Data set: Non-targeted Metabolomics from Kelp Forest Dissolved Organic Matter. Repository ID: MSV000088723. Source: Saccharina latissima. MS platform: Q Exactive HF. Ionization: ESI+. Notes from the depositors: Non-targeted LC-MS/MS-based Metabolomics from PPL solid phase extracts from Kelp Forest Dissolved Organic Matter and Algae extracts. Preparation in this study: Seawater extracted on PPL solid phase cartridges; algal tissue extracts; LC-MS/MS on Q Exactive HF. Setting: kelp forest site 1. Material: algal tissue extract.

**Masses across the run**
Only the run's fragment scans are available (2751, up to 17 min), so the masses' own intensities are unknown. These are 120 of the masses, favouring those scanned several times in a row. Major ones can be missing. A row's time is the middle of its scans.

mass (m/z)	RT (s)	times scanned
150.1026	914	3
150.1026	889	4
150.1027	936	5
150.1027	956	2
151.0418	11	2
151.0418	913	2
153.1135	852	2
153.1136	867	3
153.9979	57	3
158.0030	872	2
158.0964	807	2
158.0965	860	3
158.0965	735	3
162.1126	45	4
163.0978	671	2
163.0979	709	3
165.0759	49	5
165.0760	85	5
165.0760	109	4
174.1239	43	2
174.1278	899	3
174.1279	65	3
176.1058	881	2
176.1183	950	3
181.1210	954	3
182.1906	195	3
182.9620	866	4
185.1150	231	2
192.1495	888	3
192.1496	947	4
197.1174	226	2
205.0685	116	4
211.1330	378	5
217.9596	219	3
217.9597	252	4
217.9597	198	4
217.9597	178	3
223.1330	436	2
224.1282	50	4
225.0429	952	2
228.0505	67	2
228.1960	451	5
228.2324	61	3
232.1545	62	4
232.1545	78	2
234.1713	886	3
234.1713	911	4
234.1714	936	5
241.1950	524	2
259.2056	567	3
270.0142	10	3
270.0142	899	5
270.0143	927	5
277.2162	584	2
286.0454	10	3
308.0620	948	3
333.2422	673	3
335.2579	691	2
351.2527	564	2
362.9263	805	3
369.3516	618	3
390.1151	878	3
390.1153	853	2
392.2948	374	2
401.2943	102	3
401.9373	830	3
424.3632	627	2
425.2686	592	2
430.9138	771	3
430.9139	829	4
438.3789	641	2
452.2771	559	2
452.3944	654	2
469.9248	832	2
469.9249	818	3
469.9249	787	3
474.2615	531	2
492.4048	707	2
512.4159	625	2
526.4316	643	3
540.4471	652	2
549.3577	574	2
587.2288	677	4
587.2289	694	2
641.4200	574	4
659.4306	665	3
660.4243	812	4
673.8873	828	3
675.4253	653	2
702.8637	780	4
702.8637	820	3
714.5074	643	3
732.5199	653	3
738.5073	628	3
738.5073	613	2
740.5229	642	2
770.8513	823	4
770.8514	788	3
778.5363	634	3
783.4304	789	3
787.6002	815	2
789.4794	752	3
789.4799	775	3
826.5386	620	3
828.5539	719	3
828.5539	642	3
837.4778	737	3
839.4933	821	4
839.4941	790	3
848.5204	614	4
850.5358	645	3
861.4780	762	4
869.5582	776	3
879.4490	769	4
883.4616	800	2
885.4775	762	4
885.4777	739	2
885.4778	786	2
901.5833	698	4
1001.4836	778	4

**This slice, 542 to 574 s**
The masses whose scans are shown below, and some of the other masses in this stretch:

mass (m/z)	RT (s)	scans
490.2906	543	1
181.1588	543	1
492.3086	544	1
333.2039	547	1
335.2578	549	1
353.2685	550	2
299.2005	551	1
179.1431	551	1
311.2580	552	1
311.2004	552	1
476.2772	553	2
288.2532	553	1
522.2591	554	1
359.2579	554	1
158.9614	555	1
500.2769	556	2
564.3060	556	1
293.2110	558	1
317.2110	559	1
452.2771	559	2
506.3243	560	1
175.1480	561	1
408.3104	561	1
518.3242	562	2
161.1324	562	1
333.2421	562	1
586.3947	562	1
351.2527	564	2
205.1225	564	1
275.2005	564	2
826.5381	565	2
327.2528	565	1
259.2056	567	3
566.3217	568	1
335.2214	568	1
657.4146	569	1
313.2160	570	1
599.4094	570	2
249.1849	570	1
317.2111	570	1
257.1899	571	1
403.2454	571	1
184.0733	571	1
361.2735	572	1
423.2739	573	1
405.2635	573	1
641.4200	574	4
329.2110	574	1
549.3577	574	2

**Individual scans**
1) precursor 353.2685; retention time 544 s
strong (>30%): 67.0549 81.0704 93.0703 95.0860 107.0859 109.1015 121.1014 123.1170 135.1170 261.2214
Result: The ion is C21H37O4+. Confidence 1.00. Class: Fatty Acyls.
Peak assignments: m/z 67.0549 C5H7+; m/z 81.0704 C6H9+; m/z 93.0703 C7H9+; m/z 95.0860 C7H11+; m/z 107.0859 C8H11+; m/z 109.1015 C8H13+; m/z 121.1014 C9H13+; m/z 123.1170 C9H15+; m/z 135.1170 C10H15+; m/z 261.2214 C18H29O+ (loss of C3H8O3)

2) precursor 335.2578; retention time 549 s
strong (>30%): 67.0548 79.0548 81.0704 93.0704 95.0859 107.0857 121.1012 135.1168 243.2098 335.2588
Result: The ion is C21H35O3+. May be an in-source fragment. Confidence 1.00.
Peak assignments: m/z 67.0548 C5H7+; m/z 79.0548 C6H7+; m/z 81.0704 C6H9+; m/z 93.0704 C7H9+; m/z 95.0859 C7H11+; m/z 107.0857 C8H11+; m/z 121.1012 C9H13+; m/z 135.1168 C10H15+; m/z 335.2588 C21H35O3+ precursor

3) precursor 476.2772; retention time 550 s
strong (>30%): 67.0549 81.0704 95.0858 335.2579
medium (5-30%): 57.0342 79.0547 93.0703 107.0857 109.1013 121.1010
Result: LPE 18:3, C23H42NO7P, [M+H]+; lysophosphatidylethanolamine by its class-specific fragments. Double-bond position and branching are not determined.
Peak assignments: m/z 57.0342 C3H5O+; m/z 67.0549 C5H7+; m/z 79.0547 C6H7+; m/z 81.0704 C6H9+; m/z 93.0703 C7H9+; m/z 95.0858 C7H11+; m/z 107.0857 C8H11+; m/z 109.1013 C8H13+; m/z 121.1010 C9H13+

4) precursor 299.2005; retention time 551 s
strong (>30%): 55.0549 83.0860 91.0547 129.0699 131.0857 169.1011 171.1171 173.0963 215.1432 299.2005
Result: The ion is C20H27O2+. Confidence 1.00.
Peak assignments: m/z 55.0549 C4H7+; m/z 83.0860 C6H11+; m/z 91.0547 C7H7+; m/z 129.0699 C10H9+; m/z 131.0857 C10H11+; m/z 169.1011 C13H13+; m/z 171.1171 C13H15+; m/z 173.0963 C12H13O+; m/z 215.1432 C15H19O+ (loss of C5H8O); m/z 299.2005 C20H27O2+ precursor
Possible structures for C20H28O3 [M+H-H2O]+ (probability): 15-deoxy-PGJ2, CCCCCC=CC=C1C(=O)C=CC1CC=CCCCC(=O)O: 0.20; CCC=CCC1C(=O)C=CC1CC=CCC=CCCCC(=O)O: 0.09; CCC=CC=COC=CC=CCC=CCC=CCCCC(=O)O: 0.05; other: 0.66

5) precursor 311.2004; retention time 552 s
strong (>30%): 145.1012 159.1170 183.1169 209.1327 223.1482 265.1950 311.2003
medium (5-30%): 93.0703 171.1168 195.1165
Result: The ion is C21H27O2+. Confidence 0.99.
Peak assignments: m/z 93.0703 C7H9+; m/z 145.1012 C11H13+; m/z 159.1170 C12H15+; m/z 171.1168 C13H15+; m/z 183.1169 C14H15+; m/z 195.1165 C15H15+; m/z 209.1327 C16H17+; m/z 223.1482 C17H19+ (loss of C4H8O2); m/z 265.1950 C20H25+ (loss of CH2O2); m/z 311.2003 C21H27O2+ precursor

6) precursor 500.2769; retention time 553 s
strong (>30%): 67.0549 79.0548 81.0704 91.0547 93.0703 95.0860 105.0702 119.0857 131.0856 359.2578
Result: Fragments are those of a lysophosphatidylethanolamine. Mass fits LPE 20:5, C25H42NO7P, as [M+H]+. Double-bond position and branching are not determined.
Peak assignments: m/z 67.0549 C5H7+; m/z 79.0548 C6H7+; m/z 81.0704 C6H9+; m/z 91.0547 C7H7+; m/z 93.0703 C7H9+; m/z 95.0860 C7H11+; m/z 105.0702 C8H9+; m/z 119.0857 C9H11+; m/z 131.0856 C10H11+

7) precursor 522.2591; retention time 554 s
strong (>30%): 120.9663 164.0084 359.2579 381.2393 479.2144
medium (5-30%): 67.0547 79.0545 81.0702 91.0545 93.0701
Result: Comes out with scan 6, and the two masses fit one molecule, C25H42NO7P, as [M+H]+ there and [M+Na]+ here. That would make the ion C25H42NNaO7P+.
Peak assignments: m/z 67.0547 C5H7+; m/z 79.0545 C6H7+; m/z 81.0702 C6H9+; m/z 91.0545 C7H7+; m/z 93.0701 C7H9+; m/z 164.0084 C2H8NNaO4P+; m/z 359.2579 C21H36NaO3+

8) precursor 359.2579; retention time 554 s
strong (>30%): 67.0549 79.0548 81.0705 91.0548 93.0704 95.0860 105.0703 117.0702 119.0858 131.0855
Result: The ion is C23H35O3+. Confidence 1.00.
Peak assignments: m/z 67.0549 C5H7+; m/z 79.0548 C6H7+; m/z 81.0705 C6H9+; m/z 91.0548 C7H7+; m/z 93.0704 C7H9+; m/z 95.0860 C7H11+; m/z 105.0703 C8H9+; m/z 117.0702 C9H9+; m/z 119.0858 C9H11+; m/z 131.0855 C10H11+

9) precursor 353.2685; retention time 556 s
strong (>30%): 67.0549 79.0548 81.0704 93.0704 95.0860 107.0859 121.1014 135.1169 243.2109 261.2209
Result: [M+H]+ of MG 18:3, C21H36O4. Confidence 0.93.
Peak assignments: m/z 67.0549 C5H7+; m/z 79.0548 C6H7+; m/z 81.0704 C6H9+; m/z 93.0704 C7H9+; m/z 95.0860 C7H11+; m/z 107.0859 C8H11+; m/z 121.1014 C9H13+; m/z 135.1169 C10H15+; m/z 243.2109 C18H27+

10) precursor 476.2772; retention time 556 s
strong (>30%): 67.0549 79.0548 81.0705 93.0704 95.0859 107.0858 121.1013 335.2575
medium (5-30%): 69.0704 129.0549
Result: lysophosphatidylethanolamine; LPE 18:3; C23H42NO7P; [M+H]+. Double-bond position and branching are not determined.
Peak assignments: m/z 67.0549 C5H7+; m/z 69.0704 C5H9+; m/z 79.0548 C6H7+; m/z 81.0705 C6H9+; m/z 93.0704 C7H9+; m/z 95.0859 C7H11+; m/z 107.0858 C8H11+; m/z 121.1013 C9H13+; m/z 129.0549 C6H9O3+

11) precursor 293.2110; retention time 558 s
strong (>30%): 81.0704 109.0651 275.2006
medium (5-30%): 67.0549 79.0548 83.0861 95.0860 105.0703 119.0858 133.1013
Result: The ion is C18H29O3+. Confidence 1.00. Class: Fatty Acyls.
Peak assignments: m/z 67.0549 C5H7+; m/z 79.0548 C6H7+; m/z 81.0704 C6H9+; m/z 83.0861 C6H11+; m/z 95.0860 C7H11+; m/z 105.0703 C8H9+; m/z 109.0651 C7H9O+; m/z 119.0858 C9H11+; m/z 133.1013 C10H13+; m/z 275.2006 C18H27O2+ (loss of H2O)

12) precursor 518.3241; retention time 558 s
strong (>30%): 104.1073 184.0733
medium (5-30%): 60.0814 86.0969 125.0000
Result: Fragments are those of a lysophosphatidylcholine. Mass fits LPC 18:3, C26H48NO7P, as [M+H]+. The chain is known only by its carbons and double bonds.
Peak assignments: m/z 60.0814 C3H10N+; m/z 86.0969 C5H12N+; m/z 104.1073 C5H14NO+; m/z 125.0000 C2H6O4P+; m/z 184.0733 C5H15NO4P+

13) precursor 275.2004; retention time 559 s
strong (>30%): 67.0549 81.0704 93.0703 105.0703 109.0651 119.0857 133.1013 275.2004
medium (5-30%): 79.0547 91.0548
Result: The ion is C18H27O2+. Confidence 1.00. Class: Fatty Acyls.
Peak assignments: m/z 67.0549 C5H7+; m/z 79.0547 C6H7+; m/z 81.0704 C6H9+; m/z 91.0548 C7H7+; m/z 93.0703 C7H9+; m/z 105.0703 C8H9+; m/z 109.0651 C7H9O+; m/z 119.0857 C9H11+; m/z 133.1013 C10H13+; m/z 275.2004 C18H27O2+ precursor

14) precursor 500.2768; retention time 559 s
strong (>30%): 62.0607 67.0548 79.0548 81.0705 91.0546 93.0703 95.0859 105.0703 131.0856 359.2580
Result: LPE 20:5, C25H42NO7P, [M+H]+; lysophosphatidylethanolamine by its class-specific fragments.
Peak assignments: m/z 62.0607 C2H8NO+; m/z 67.0548 C5H7+; m/z 79.0548 C6H7+; m/z 81.0705 C6H9+; m/z 91.0546 C7H7+; m/z 93.0703 C7H9+; m/z 95.0859 C7H11+; m/z 105.0703 C8H9+; m/z 131.0856 C10H11+

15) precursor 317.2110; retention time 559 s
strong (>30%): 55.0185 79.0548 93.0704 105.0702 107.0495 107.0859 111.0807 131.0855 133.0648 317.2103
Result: The ion is C20H29O3+. Confidence 0.99.
Peak assignments: m/z 55.0185 C3H3O+; m/z 79.0548 C6H7+; m/z 93.0704 C7H9+; m/z 105.0702 C8H9+; m/z 107.0495 C7H7O+; m/z 107.0859 C8H11+; m/z 111.0807 C7H11O+; m/z 131.0855 C10H11+; m/z 133.0648 C9H9O+; m/z 317.2103 C20H29O3+ precursor

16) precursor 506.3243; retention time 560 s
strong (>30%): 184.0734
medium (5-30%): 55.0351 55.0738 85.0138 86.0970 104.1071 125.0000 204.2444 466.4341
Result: Lipid: LPC 17:2 (C25H48NO7P, [M+H]+). Double-bond position and branching are not determined.
Peak assignments: m/z 86.0970 C5H12N+; m/z 104.1071 C5H14NO+; m/z 125.0000 C2H6O4P+; m/z 184.0734 C5H15NO4P+

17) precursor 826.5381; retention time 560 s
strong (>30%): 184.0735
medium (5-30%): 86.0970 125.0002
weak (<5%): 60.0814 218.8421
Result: Lipid: PC 40:10 (C48H76NO8P, [M+H]+). Only the total of carbons and double bonds is known.
Peak assignments: m/z 60.0814 C3H10N+; m/z 86.0970 C5H12N+; m/z 125.0002 C2H6O4P+; m/z 184.0735 C5H15NO4P+

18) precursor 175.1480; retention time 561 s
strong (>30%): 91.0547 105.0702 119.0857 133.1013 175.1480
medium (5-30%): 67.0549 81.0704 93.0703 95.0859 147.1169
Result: The ion is C13H19+. Confidence 1.00.
Peak assignments: m/z 67.0549 C5H7+; m/z 81.0704 C6H9+ (loss of C7H10); m/z 91.0547 C7H7+ (loss of C6H12); m/z 93.0703 C7H9+ (loss of C6H10); m/z 95.0859 C7H11+ (loss of C6H8); m/z 105.0702 C8H9+ (loss of C5H10); m/z 119.0857 C9H11+ (loss of C4H8); m/z 133.1013 C10H13+ (loss of C3H6); m/z 147.1169 C11H15+ (loss of C2H4); m/z 175.1480 C13H19+ precursor

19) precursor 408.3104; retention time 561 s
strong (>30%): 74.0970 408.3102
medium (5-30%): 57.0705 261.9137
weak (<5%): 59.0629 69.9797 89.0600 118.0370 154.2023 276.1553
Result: The ion is C24H42NO4+. Confidence 0.97.
Peak assignments: m/z 57.0705 C4H9+; m/z 74.0970 C4H12N+; m/z 408.3102 C24H42NO4+ precursor

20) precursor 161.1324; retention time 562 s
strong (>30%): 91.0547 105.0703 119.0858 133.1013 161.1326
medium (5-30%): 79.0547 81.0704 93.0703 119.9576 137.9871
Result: The ion is C12H17+. Confidence 0.99.
Peak assignments: m/z 79.0547 C6H7+ (loss of C6H10); m/z 81.0704 C6H9+ (loss of C6H8); m/z 91.0547 C7H7+ (loss of C5H10); m/z 93.0703 C7H9+ (loss of C5H8); m/z 105.0703 C8H9+ (loss of C4H8); m/z 119.0858 C9H11+ (loss of C3H6); m/z 133.1013 C10H13+ (loss of C2H4); m/z 161.1326 C12H17+ precursor

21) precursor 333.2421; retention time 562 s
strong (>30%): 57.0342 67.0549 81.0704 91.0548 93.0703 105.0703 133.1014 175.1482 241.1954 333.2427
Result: The ion is C21H33O3+. Confidence 0.99.
Peak assignments: m/z 57.0342 C3H5O+; m/z 67.0549 C5H7+; m/z 81.0704 C6H9+; m/z 91.0548 C7H7+; m/z 93.0703 C7H9+; m/z 105.0703 C8H9+; m/z 133.1014 C10H13+; m/z 175.1482 C13H19+; m/z 241.1954 C18H25+ (loss of C3H8O3); m/z 333.2427 C21H33O3+ precursor

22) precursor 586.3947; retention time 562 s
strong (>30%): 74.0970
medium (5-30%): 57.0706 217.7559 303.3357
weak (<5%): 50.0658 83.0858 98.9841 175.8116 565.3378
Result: Candidate ion formulas, none certain: C31H56NO9+ 0.56. Under C31H56NO9+: assigned ions: 74.0970 C4H12N+, 57.0706 C4H9+.

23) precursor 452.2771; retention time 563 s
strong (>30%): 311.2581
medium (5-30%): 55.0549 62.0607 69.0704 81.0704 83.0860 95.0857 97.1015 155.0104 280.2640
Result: lysophosphatidylethanolamine; LPE 16:1; C21H42NO7P; [M+H]+.
Peak assignments: m/z 55.0549 C4H7+; m/z 62.0607 C2H8NO+; m/z 69.0704 C5H9+; m/z 81.0704 C6H9+; m/z 83.0860 C6H11+; m/z 95.0857 C7H11+; m/z 97.1015 C7H13+; m/z 155.0104 C3H8O5P+; m/z 280.2640 C18H34NO+; m/z 311.2581 C19H35O3+

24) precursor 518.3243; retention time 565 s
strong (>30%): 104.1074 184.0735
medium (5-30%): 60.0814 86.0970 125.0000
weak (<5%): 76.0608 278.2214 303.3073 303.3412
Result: Fragments are those of a lysophosphatidylcholine. Mass fits LPC 18:3, C26H48NO7P, as [M+H]+.
Peak assignments: m/z 60.0814 C3H10N+; m/z 86.0970 C5H12N+; m/z 104.1074 C5H14NO+; m/z 125.0000 C2H6O4P+; m/z 184.0735 C5H15NO4P+

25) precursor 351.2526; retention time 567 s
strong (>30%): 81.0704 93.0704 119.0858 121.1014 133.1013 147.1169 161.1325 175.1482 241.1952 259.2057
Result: Likely the lipid MG 18:4 (C21H34O4, [M+H]+). Confidence 0.71.
Peak assignments: m/z 81.0704 C6H9+; m/z 93.0704 C7H9+; m/z 119.0858 C9H11+; m/z 121.1014 C9H13+; m/z 133.1013 C10H13+; m/z 147.1169 C11H15+; m/z 161.1325 C12H17+; m/z 175.1482 C13H19+; m/z 241.1952 C18H25+; m/z 259.2057 C18H27O+ (loss of C3H8O3)

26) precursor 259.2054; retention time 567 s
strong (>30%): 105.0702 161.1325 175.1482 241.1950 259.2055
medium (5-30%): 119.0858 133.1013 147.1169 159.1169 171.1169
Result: The ion is C18H27O+. Confidence 1.00. Class: Fatty Acyls.
Peak assignments: m/z 105.0702 C8H9+; m/z 119.0858 C9H11+; m/z 133.1013 C10H13+; m/z 147.1169 C11H15+; m/z 159.1169 C12H15+; m/z 161.1325 C12H17+ (loss of C6H10O); m/z 171.1169 C13H15+ (loss of C5H12O); m/z 175.1482 C13H19+ (loss of C5H8O); m/z 241.1950 C18H25+ (loss of H2O); m/z 259.2055 C18H27O+ precursor

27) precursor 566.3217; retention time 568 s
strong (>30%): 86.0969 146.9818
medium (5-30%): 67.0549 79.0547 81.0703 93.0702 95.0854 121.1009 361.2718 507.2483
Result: Likely formula C28H50NO7P ([M+Na]+, ion C28H50NNaO7P+). Confidence 0.94. Class: Glycerophospholipids.
Peak assignments: m/z 67.0549 C5H7+; m/z 79.0547 C6H7+; m/z 81.0703 C6H9+; m/z 86.0969 C5H12N+; m/z 93.0702 C7H9+; m/z 95.0854 C7H11+; m/z 121.1009 C9H13+; m/z 146.9818 C2H5NaO4P+; m/z 361.2718 C21H38NaO3+; m/z 507.2483 C25H41NaO7P+ (loss of C3H9N)

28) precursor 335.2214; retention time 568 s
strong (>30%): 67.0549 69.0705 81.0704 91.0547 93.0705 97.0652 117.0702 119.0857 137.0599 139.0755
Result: The ion is C20H31O4+. Confidence 1.00.
Peak assignments: m/z 67.0549 C5H7+; m/z 69.0705 C5H9+; m/z 81.0704 C6H9+; m/z 91.0547 C7H7+; m/z 93.0705 C7H9+; m/z 97.0652 C6H9O+; m/z 117.0702 C9H9+; m/z 119.0857 C9H11+; m/z 137.0599 C8H9O2+; m/z 139.0755 C8H11O2+
Possible structures for C20H32O5 [M+H-H2O]+ (probability): Prostaglandin H2, CCCCCC(O)C=CC1C2CC(OO2)C1CC=CCCCC(=O)O: 0.10; PGI2, CCCCCC(O)C=CC1C(O)CC2OC(=CCCCC(=O)O)CC21: 0.05; other: 0.85

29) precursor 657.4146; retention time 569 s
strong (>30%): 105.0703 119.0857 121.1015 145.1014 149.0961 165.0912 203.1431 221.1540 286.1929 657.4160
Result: Likely formula C42H56O6 ([M+H]+, ion C42H57O6+). Confidence 0.81. Class: Prenol lipids.
Peak assignments: m/z 105.0703 C8H9+; m/z 119.0857 C9H11+; m/z 121.1015 C9H13+; m/z 145.1014 C11H13+; m/z 149.0961 C10H13O+; m/z 165.0912 C10H13O2+; m/z 203.1431 C14H19O+; m/z 221.1540 C14H21O2+; m/z 286.1929 C19H26O2+•; m/z 657.4160 C42H57O6+ precursor

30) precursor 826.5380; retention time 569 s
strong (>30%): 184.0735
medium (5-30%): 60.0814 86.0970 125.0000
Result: Level 3: PC 40:10 | C48H76NO8P | [M+H]+. Sum composition; the individual chains are not resolved.
Peak assignments: m/z 60.0814 C3H10N+; m/z 86.0970 C5H12N+; m/z 125.0000 C2H6O4P+; m/z 184.0735 C5H15NO4P+

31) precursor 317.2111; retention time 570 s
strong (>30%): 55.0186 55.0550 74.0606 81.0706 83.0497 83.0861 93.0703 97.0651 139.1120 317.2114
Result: The ion is C20H29O3+. Confidence 1.00.
Peak assignments: m/z 55.0186 C3H3O+; m/z 55.0550 C4H7+; m/z 81.0706 C6H9+; m/z 83.0497 C5H7O+; m/z 83.0861 C6H11+; m/z 93.0703 C7H9+; m/z 97.0651 C6H9O+; m/z 139.1120 C9H15O+; m/z 317.2114 C20H29O3+ precursor

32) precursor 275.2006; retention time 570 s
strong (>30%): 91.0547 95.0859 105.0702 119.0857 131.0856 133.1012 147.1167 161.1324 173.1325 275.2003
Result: The ion is C18H27O2+. Confidence 1.00. Class: Fatty Acyls.
Peak assignments: m/z 91.0547 C7H7+; m/z 95.0859 C7H11+; m/z 105.0702 C8H9+; m/z 119.0857 C9H11+; m/z 131.0856 C10H11+; m/z 133.1012 C10H13+; m/z 147.1167 C11H15+; m/z 161.1324 C12H17+; m/z 173.1325 C13H17+; m/z 275.2003 C18H27O2+ precursor

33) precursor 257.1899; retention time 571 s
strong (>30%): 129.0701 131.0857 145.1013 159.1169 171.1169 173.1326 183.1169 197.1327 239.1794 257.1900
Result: The ion is C18H25O+. Confidence 1.00.
Peak assignments: m/z 129.0701 C10H9+; m/z 131.0857 C10H11+; m/z 145.1013 C11H13+; m/z 159.1169 C12H15+ (loss of C6H10O); m/z 171.1169 C13H15+ (loss of C5H10O); m/z 173.1326 C13H17+ (loss of C5H8O); m/z 183.1169 C14H15+ (loss of C4H10O); m/z 197.1327 C15H17+ (loss of C3H8O); m/z 239.1794 C18H23+ (loss of H2O); m/z 257.1900 C18H25O+ precursor

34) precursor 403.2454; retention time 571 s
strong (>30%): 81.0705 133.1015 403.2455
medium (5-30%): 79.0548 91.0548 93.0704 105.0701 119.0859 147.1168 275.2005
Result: Likely formula C22H36O5 ([M+Na]+, ion C22H36NaO5+). Confidence 0.82.
Peak assignments: m/z 79.0548 C6H7+; m/z 81.0705 C6H9+; m/z 91.0548 C7H7+; m/z 93.0704 C7H9+; m/z 105.0701 C8H9+; m/z 119.0859 C9H11+; m/z 133.1015 C10H13+; m/z 147.1168 C11H15+; m/z 275.2005 C18H27O2+; m/z 403.2455 C22H36NaO5+ precursor
Possible structures for C22H36O5 [M+Na]+ (probability): CC(=O)OC1C(O)C(C)=C(CCC(C)CC(=O)O)C2(C)CCCC(C)(C)C12: 0.06; Bisnorcholic acid, CC(C(=O)O)C1CCC2C3C(O)CC4CC(O)CCC4(C)C3CC(O)C12C: 0.04; other: 0.90

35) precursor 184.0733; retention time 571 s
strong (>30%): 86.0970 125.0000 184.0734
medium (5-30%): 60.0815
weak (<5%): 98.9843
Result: The ion is C5H15NO4P+. Confidence 1.00.
Peak assignments: m/z 60.0815 C3H10N+; m/z 86.0970 C5H12N+ (loss of H3PO4); m/z 125.0000 C2H6O4P+ (loss of C3H9N); m/z 184.0734 C5H15NO4P+ precursor

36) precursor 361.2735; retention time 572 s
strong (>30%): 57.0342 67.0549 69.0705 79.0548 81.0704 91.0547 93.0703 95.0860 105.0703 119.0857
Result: The ion is C23H37O3+. Confidence 1.00.
Peak assignments: m/z 57.0342 C3H5O+; m/z 67.0549 C5H7+; m/z 69.0705 C5H9+; m/z 79.0548 C6H7+; m/z 81.0704 C6H9+; m/z 91.0547 C7H7+; m/z 93.0703 C7H9+; m/z 95.0860 C7H11+; m/z 105.0703 C8H9+; m/z 119.0857 C9H11+

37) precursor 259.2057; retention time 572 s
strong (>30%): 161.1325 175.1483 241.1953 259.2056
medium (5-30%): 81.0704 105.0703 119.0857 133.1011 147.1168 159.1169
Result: The ion is C18H27O+. Confidence 1.00. Class: Fatty Acyls.
Peak assignments: m/z 81.0704 C6H9+; m/z 105.0703 C8H9+; m/z 119.0857 C9H11+; m/z 133.1011 C10H13+; m/z 147.1168 C11H15+; m/z 159.1169 C12H15+; m/z 161.1325 C12H17+ (loss of C6H10O); m/z 175.1483 C13H19+ (loss of C5H8O); m/z 241.1953 C18H25+ (loss of H2O); m/z 259.2056 C18H27O+ precursor

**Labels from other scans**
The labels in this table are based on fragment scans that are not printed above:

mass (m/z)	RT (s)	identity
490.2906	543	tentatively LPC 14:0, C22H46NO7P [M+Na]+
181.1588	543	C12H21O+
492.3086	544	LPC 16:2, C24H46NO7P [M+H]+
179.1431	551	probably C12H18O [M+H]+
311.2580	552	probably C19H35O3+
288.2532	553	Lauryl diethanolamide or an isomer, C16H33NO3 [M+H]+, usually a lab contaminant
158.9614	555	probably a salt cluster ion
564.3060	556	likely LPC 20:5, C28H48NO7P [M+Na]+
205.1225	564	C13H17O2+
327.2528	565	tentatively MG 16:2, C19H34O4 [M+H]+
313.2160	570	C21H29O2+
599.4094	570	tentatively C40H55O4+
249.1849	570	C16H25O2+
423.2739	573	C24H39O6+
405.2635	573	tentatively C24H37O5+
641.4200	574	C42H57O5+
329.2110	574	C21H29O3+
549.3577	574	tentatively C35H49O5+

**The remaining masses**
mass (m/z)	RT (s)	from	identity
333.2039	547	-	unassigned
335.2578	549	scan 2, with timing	probably [M+H-H2O]+ of the molecule that gives 353.2685 (MG 18:3)
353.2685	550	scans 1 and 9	MG 18:3, C21H36O4 [M+H]+
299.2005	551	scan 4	C20H27O2+
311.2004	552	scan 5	C21H27O2+
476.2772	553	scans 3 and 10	LPE 18:3, C23H42NO7P [M+H]+
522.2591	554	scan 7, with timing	probably [M+Na]+ of the molecule that gives 500.2769 (LPE 20:5)
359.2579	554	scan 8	C23H35O3+
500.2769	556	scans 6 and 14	LPE 20:5, C25H42NO7P [M+H]+
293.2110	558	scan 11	C18H29O3+
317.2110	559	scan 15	C20H29O3+
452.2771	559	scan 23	LPE 16:1, C21H42NO7P [M+H]+
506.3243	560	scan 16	LPC 17:2, C25H48NO7P [M+H]+
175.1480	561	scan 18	C13H19+
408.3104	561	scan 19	C24H42NO4+
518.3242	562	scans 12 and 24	LPC 18:3, C26H48NO7P [M+H]+
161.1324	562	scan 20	C12H17+
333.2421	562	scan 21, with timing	probably [M+H-H2O]+ of the molecule that gives 351.2527 (likely MG 18:4)
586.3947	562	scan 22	unassigned
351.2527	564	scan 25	likely MG 18:4, C21H34O4 [M+H]+
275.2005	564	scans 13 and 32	C18H27O2+
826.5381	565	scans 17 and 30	PC 40:10, C48H76NO8P [M+H]+
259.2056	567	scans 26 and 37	C18H27O+
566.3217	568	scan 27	probably C28H50NO7P [M+Na]+
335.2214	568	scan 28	C20H31O4+
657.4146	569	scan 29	probably C42H56O6 [M+H]+
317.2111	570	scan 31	C20H29O3+
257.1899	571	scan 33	C18H25O+
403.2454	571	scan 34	probably C22H36O5 [M+Na]+
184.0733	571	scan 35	C5H15NO4P+
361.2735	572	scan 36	C23H37O3+

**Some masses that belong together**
- At 550 s, 2 masses probably come from one molecule, MG 18:3 (C21H36O4): 353.2685 [M+H]+ and 335.2578 [M+H-H2O]+.
- At 556 s, 2 masses probably come from one molecule, LPE 20:5 (C25H42NO7P): 500.2769 [M+H]+ and 522.2591 [M+Na]+.
- At 564 s, 2 masses probably come from one molecule, likely MG 18:4 (C21H34O4): 351.2527 [M+H]+ and 333.2421 [M+H-H2O]+.